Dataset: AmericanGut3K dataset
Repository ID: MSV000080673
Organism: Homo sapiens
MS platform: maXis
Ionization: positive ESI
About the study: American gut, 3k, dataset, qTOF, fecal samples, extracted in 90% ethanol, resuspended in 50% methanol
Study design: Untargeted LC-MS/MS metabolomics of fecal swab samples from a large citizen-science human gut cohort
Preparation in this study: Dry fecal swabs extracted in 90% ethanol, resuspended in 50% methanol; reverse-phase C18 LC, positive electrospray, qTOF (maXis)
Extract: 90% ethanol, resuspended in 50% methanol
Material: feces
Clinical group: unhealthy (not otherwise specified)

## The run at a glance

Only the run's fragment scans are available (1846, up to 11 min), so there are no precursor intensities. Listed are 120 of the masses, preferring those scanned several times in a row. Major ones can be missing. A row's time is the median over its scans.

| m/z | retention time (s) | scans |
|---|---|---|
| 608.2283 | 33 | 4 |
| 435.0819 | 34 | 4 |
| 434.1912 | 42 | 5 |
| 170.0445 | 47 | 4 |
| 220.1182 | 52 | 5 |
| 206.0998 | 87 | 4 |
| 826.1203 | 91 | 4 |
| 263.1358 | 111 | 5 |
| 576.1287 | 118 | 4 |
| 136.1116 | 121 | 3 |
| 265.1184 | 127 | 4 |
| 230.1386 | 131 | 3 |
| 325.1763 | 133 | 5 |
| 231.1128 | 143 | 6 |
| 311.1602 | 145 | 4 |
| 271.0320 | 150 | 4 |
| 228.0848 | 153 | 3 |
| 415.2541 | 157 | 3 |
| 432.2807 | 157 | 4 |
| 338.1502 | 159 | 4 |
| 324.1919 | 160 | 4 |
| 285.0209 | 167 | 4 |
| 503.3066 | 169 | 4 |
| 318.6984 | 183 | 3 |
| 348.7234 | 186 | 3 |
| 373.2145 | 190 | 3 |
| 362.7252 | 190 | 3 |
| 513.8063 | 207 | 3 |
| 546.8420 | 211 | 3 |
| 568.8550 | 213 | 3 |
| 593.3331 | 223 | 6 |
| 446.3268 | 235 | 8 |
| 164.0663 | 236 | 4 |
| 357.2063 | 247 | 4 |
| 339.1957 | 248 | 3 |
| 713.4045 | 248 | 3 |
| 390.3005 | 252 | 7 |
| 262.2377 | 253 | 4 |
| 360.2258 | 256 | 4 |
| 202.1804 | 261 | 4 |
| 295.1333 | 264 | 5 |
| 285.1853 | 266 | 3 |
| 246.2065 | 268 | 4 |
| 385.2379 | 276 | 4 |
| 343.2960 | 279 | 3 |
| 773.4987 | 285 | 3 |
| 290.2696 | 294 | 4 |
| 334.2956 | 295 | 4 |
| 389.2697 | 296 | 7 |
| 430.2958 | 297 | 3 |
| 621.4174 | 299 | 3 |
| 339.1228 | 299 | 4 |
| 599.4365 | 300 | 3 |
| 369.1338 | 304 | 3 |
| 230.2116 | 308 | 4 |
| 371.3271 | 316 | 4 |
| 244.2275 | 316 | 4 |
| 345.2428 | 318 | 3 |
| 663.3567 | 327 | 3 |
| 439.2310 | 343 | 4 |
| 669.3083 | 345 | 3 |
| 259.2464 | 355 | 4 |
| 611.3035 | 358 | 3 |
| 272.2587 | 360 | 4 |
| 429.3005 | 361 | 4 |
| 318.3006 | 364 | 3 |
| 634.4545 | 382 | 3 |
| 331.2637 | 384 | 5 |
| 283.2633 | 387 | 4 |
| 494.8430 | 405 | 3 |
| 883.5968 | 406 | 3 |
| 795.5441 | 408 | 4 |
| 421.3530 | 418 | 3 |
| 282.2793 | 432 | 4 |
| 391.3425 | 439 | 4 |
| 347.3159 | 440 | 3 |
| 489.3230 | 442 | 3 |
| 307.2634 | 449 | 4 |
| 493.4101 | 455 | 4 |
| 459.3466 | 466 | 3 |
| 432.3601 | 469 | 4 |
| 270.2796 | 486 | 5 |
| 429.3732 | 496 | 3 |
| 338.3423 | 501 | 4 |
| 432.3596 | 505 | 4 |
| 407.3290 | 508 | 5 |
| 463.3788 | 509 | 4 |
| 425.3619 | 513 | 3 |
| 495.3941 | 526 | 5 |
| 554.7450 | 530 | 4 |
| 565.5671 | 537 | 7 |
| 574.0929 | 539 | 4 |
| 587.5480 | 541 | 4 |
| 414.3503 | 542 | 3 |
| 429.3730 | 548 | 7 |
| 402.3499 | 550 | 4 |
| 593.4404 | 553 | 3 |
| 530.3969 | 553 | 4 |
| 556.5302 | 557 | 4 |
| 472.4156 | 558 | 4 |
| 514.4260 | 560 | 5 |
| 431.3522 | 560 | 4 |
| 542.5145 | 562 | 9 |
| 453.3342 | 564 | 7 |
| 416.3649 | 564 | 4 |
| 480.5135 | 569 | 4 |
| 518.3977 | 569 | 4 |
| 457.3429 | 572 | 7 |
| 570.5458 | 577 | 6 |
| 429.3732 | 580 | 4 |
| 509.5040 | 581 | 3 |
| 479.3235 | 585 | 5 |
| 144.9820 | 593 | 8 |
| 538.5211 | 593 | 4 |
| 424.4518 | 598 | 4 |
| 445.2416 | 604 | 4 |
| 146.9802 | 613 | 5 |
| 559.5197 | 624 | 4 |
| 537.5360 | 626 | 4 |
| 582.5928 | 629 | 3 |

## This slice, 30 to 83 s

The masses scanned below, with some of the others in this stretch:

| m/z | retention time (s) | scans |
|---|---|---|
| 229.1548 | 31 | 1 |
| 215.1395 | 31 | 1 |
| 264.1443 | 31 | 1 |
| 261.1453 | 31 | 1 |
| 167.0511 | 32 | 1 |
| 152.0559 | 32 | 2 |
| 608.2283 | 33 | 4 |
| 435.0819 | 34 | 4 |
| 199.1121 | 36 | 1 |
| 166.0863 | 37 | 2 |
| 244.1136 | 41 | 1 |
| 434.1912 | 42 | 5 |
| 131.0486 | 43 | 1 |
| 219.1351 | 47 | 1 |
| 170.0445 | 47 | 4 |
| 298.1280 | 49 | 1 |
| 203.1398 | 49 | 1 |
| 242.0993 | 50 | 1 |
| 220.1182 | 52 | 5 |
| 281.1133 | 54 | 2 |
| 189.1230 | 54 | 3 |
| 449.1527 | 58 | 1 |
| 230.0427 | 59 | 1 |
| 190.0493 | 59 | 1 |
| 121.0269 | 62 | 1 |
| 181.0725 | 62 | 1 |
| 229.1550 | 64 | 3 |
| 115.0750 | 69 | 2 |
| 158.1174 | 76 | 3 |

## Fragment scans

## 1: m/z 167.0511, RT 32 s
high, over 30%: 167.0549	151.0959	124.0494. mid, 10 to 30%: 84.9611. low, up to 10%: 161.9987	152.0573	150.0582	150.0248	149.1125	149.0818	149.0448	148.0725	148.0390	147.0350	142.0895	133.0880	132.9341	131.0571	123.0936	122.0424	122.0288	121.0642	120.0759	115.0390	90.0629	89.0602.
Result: Mass differences fit NH3 to 150.0248.

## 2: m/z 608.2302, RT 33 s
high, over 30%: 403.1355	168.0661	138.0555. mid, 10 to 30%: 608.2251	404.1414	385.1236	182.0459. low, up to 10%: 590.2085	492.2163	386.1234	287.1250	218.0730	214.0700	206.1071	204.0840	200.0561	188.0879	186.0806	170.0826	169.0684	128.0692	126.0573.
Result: By mass alone: 168.0661 C8H10NO3+, 138.0555 C7H8NO2+.

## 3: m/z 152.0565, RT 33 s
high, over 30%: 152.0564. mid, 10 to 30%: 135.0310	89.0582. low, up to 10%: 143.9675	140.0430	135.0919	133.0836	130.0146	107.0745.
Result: Ion formula C5H6N5O+; adduct and structure open. This scan alone may not settle the call.

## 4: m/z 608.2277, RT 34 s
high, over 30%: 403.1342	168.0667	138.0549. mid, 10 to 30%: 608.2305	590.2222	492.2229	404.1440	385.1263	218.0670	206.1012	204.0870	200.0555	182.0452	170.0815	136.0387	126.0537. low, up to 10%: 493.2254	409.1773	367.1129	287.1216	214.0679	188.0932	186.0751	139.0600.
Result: By mass alone: 170.0815 C8H12NO3+, 138.0549 C7H8NO2+.

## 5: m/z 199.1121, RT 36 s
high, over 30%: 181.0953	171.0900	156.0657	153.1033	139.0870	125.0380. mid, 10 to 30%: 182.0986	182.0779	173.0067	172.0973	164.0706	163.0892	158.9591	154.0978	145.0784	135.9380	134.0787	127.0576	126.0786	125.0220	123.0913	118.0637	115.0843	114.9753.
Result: By mass alone: 123.0913 C7H11N2+.

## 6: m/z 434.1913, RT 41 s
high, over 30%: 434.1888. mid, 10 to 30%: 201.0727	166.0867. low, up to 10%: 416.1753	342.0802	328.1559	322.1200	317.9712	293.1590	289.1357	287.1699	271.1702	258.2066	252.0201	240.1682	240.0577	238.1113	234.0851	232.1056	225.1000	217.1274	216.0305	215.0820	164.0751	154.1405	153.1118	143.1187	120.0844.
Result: Best ion formula, uncertain: C25H28N3O2S+. This scan alone may not settle the call.

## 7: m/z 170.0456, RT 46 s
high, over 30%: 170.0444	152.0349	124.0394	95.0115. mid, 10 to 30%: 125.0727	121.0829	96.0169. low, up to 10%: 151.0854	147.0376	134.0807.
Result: Best ion formula, uncertain: C7H8NO4+. This scan alone may not settle the call.

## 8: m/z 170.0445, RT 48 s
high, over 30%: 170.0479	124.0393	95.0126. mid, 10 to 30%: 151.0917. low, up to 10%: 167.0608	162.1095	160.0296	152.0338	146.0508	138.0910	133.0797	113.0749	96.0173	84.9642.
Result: Mass differences fit CH2O2 to 124.0393, C2H5NO2 to 95.0126. Tentative formulas, best first: C7H8NO4+ 0.97. If right, neutral C7H7NO4, [M+H]+. If C7H8NO4+: assigned product ions: 152.0338 C7H6NO3+, 124.0393 C6H6NO2+, 95.0126 C5H3O2+.

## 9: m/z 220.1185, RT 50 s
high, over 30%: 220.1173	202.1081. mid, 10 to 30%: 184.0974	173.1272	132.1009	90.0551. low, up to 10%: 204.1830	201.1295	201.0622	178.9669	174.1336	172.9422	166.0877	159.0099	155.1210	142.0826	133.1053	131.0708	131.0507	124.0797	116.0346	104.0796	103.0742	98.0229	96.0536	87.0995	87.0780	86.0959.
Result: Tentatively pantothenic acid, CC(C)(CO)C(O)C(=O)NCCC(=O)O (C9H17NO5, [M+H]+). (p = 0.57).
Peak formulas, by exact mass:
m/z 220.1173 precursor
m/z 202.1081 C9H16NO4+ (H2O lost)
m/z 184.0974 C9H14NO3+ (2 H2O lost)
m/z 132.1009 C6H14NO2+ (C3H4O3 lost)
m/z 131.0708 C6H11O3+ (C3H7NO2 lost)
m/z 116.0346 C4H6NO3+ (C5H12O2 lost)
m/z 98.0229 C4H4NO2+
m/z 90.0551 C3H8NO2+ (C6H10O3 lost)
m/z 86.0959 C5H12N+ (C4H6O5 lost)
Chance of each structure for C9H17NO5 [M+H]+:
0.57 pantothenic acid, CC(C)(CO)C(O)C(=O)NCCC(=O)O
0.03 Hyacinthacine c4, CC1C(O)C(O)C2C(O)C(O)C(CO)N12
0.40 not listed

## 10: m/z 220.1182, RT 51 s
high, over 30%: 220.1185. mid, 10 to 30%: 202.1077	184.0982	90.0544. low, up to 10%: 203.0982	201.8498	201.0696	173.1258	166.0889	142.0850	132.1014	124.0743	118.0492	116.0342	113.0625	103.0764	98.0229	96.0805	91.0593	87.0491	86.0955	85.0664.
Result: [M+H]+ of C9H17NO5, probably pantothenic acid, CC(C)(CO)C(O)C(=O)NCCC(=O)O. (p = 0.87). Likely class: Organooxygen compounds. This scan alone may not settle the call.
Peak formulas, by exact mass:
m/z 220.1185 precursor
m/z 202.1077 C9H16NO4+ (H2O lost)
m/z 132.1014 C6H14NO2+ (C3H4O3 lost)
m/z 118.0492 C4H8NO3+ (C5H10O2 lost)
m/z 116.0342 C4H6NO3+ (C5H12O2 lost)
m/z 98.0229 C4H4NO2+
m/z 96.0805 C6H10N+ (C3H8O5 lost)
m/z 90.0544 C3H8NO2+ (C6H10O3 lost)
m/z 86.0955 C5H12N+ (C4H6O5 lost)
Chance of each structure for C9H17NO5 [M+H]+:
0.87 pantothenic acid, CC(C)(CO)C(O)C(=O)NCCC(=O)O
0.13 not listed

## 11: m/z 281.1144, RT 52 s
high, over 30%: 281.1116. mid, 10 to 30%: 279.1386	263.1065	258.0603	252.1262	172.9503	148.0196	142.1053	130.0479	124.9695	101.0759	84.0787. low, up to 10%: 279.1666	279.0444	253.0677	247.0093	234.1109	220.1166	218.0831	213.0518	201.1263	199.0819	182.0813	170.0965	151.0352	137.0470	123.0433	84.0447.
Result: Mass differences fit C5H8 to 213.0518. By mass alone: 170.0965 C12H12N+, 84.0447 C4H6NO+. Often a marker: 84.0447 (glutamate or glutamine fragment); isomers are possible.

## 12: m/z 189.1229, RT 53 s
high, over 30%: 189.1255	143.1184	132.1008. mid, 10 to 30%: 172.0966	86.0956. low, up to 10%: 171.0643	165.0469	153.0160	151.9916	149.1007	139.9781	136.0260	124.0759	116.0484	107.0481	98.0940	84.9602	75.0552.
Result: Mass differences fit NH3 to 172.0966, CH2O2 to 143.1184. By mass alone: 172.0966 C8H14NO3+, 143.1184 C7H15N2O+, 75.0552 C2H7N2O+.

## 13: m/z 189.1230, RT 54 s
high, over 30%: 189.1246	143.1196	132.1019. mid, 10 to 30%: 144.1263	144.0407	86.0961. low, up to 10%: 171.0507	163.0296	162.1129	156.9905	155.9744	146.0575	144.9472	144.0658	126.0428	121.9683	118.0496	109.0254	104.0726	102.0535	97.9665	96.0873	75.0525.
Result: Likely formula C8H16N2O3 ([M+H]+, ion C8H17N2O3+). (p = 0.93). Likely class: Carboxylic acids and derivatives. This scan alone may not settle the call.
Peak formulas, by exact mass:
m/z 189.1246 precursor
m/z 162.1129 C7H16NO3+ (HCN lost)
m/z 144.0658 C6H10NO3+ (C2H7N lost)
m/z 132.1019 C6H14NO2+ (C2H3NO lost)
m/z 118.0496 C4H8NO3+ (C4H9N lost)
m/z 86.0961 C5H12N+ (C3H5NO3 lost)

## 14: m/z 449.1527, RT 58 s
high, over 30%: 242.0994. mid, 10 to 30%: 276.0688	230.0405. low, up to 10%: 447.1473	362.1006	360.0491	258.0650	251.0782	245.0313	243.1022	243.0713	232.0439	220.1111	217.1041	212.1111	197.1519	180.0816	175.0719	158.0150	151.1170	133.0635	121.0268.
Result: No annotation.

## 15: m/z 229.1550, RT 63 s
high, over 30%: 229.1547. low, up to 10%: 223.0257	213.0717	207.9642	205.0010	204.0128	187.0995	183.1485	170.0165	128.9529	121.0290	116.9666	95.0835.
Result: Ion formula C11H21N2O3+; adduct and structure open. This scan alone may not settle the call.

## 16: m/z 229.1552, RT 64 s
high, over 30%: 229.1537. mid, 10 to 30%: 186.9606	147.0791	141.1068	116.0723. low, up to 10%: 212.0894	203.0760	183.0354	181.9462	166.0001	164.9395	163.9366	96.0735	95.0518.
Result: Best ion formula, uncertain: C11H21N2O3+. This scan alone may not settle the call.

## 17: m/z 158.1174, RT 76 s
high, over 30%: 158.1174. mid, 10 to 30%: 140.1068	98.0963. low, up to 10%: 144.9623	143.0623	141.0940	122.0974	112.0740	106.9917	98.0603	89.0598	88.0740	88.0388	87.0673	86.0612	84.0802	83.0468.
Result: Likely formula C8H15NO2 ([M+H]+, ion C8H16NO2+). (p = 0.84).
Peak formulas, by exact mass:
m/z 158.1174 precursor
m/z 140.1068 C8H14NO+ (H2O lost)
m/z 98.0963 C6H12N+ (C2H4O2 lost)
m/z 98.0603 C5H8NO+ (C3H8O lost)
m/z 88.0388 C3H6NO2+ (C5H10 lost)
m/z 84.0802 C5H10N+ (C3H6O2 lost)

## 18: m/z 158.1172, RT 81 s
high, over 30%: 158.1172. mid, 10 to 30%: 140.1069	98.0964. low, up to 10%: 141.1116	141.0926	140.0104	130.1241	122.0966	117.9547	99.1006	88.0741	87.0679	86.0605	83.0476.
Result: Likely formula C8H15NO2 ([M+H]+, ion C8H16NO2+). (p = 0.85).
Peak formulas, by exact mass:
m/z 158.1172 precursor
m/z 140.1069 C8H14NO+ (H2O lost)
m/z 122.0966 C8H12N+ (2 H2O lost)
m/z 98.0964 C6H12N+ (C2H4O2 lost)
m/z 86.0605 C4H8NO+ (C4H8O lost)

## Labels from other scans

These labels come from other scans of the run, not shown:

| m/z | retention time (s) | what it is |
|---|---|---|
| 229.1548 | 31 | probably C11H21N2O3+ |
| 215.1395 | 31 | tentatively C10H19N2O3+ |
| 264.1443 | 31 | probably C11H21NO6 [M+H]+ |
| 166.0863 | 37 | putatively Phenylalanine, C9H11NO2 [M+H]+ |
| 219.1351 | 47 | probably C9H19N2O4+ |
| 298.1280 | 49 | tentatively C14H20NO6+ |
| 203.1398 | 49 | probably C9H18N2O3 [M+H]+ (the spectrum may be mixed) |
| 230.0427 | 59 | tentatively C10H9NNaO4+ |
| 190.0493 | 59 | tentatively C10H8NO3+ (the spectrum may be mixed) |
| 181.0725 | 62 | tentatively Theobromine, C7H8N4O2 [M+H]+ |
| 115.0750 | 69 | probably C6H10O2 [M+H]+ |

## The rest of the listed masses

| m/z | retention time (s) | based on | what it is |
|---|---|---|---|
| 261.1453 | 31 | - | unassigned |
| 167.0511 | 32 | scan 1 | unassigned |
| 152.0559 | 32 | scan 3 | probably C5H6N5O+ |
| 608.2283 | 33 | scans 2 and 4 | unassigned |
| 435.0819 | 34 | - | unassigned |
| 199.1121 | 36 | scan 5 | unassigned |
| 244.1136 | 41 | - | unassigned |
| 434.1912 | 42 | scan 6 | tentatively C25H28N3O2S+ |
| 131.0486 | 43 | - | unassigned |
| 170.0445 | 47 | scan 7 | tentatively C7H8NO4+ |
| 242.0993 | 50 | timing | probably [M+Na]+ of the molecule that gives 220.1182 (likely pantothenic acid) |
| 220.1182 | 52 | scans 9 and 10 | likely pantothenic acid, C9H17NO5 [M+H]+ |
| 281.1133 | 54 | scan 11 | unassigned |
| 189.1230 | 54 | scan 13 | probably C8H16N2O3 [M+H]+ |
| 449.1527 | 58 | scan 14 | unassigned |
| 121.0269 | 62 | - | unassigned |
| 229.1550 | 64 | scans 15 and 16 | probably C11H21N2O3+ |
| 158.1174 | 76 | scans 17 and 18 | probably C8H15NO2 [M+H]+ |

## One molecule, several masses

- At 52 s, 2 masses probably come from one molecule, likely pantothenic acid (C9H17NO5): 220.1182 [M+H]+ and 242.0993 [M+Na]+.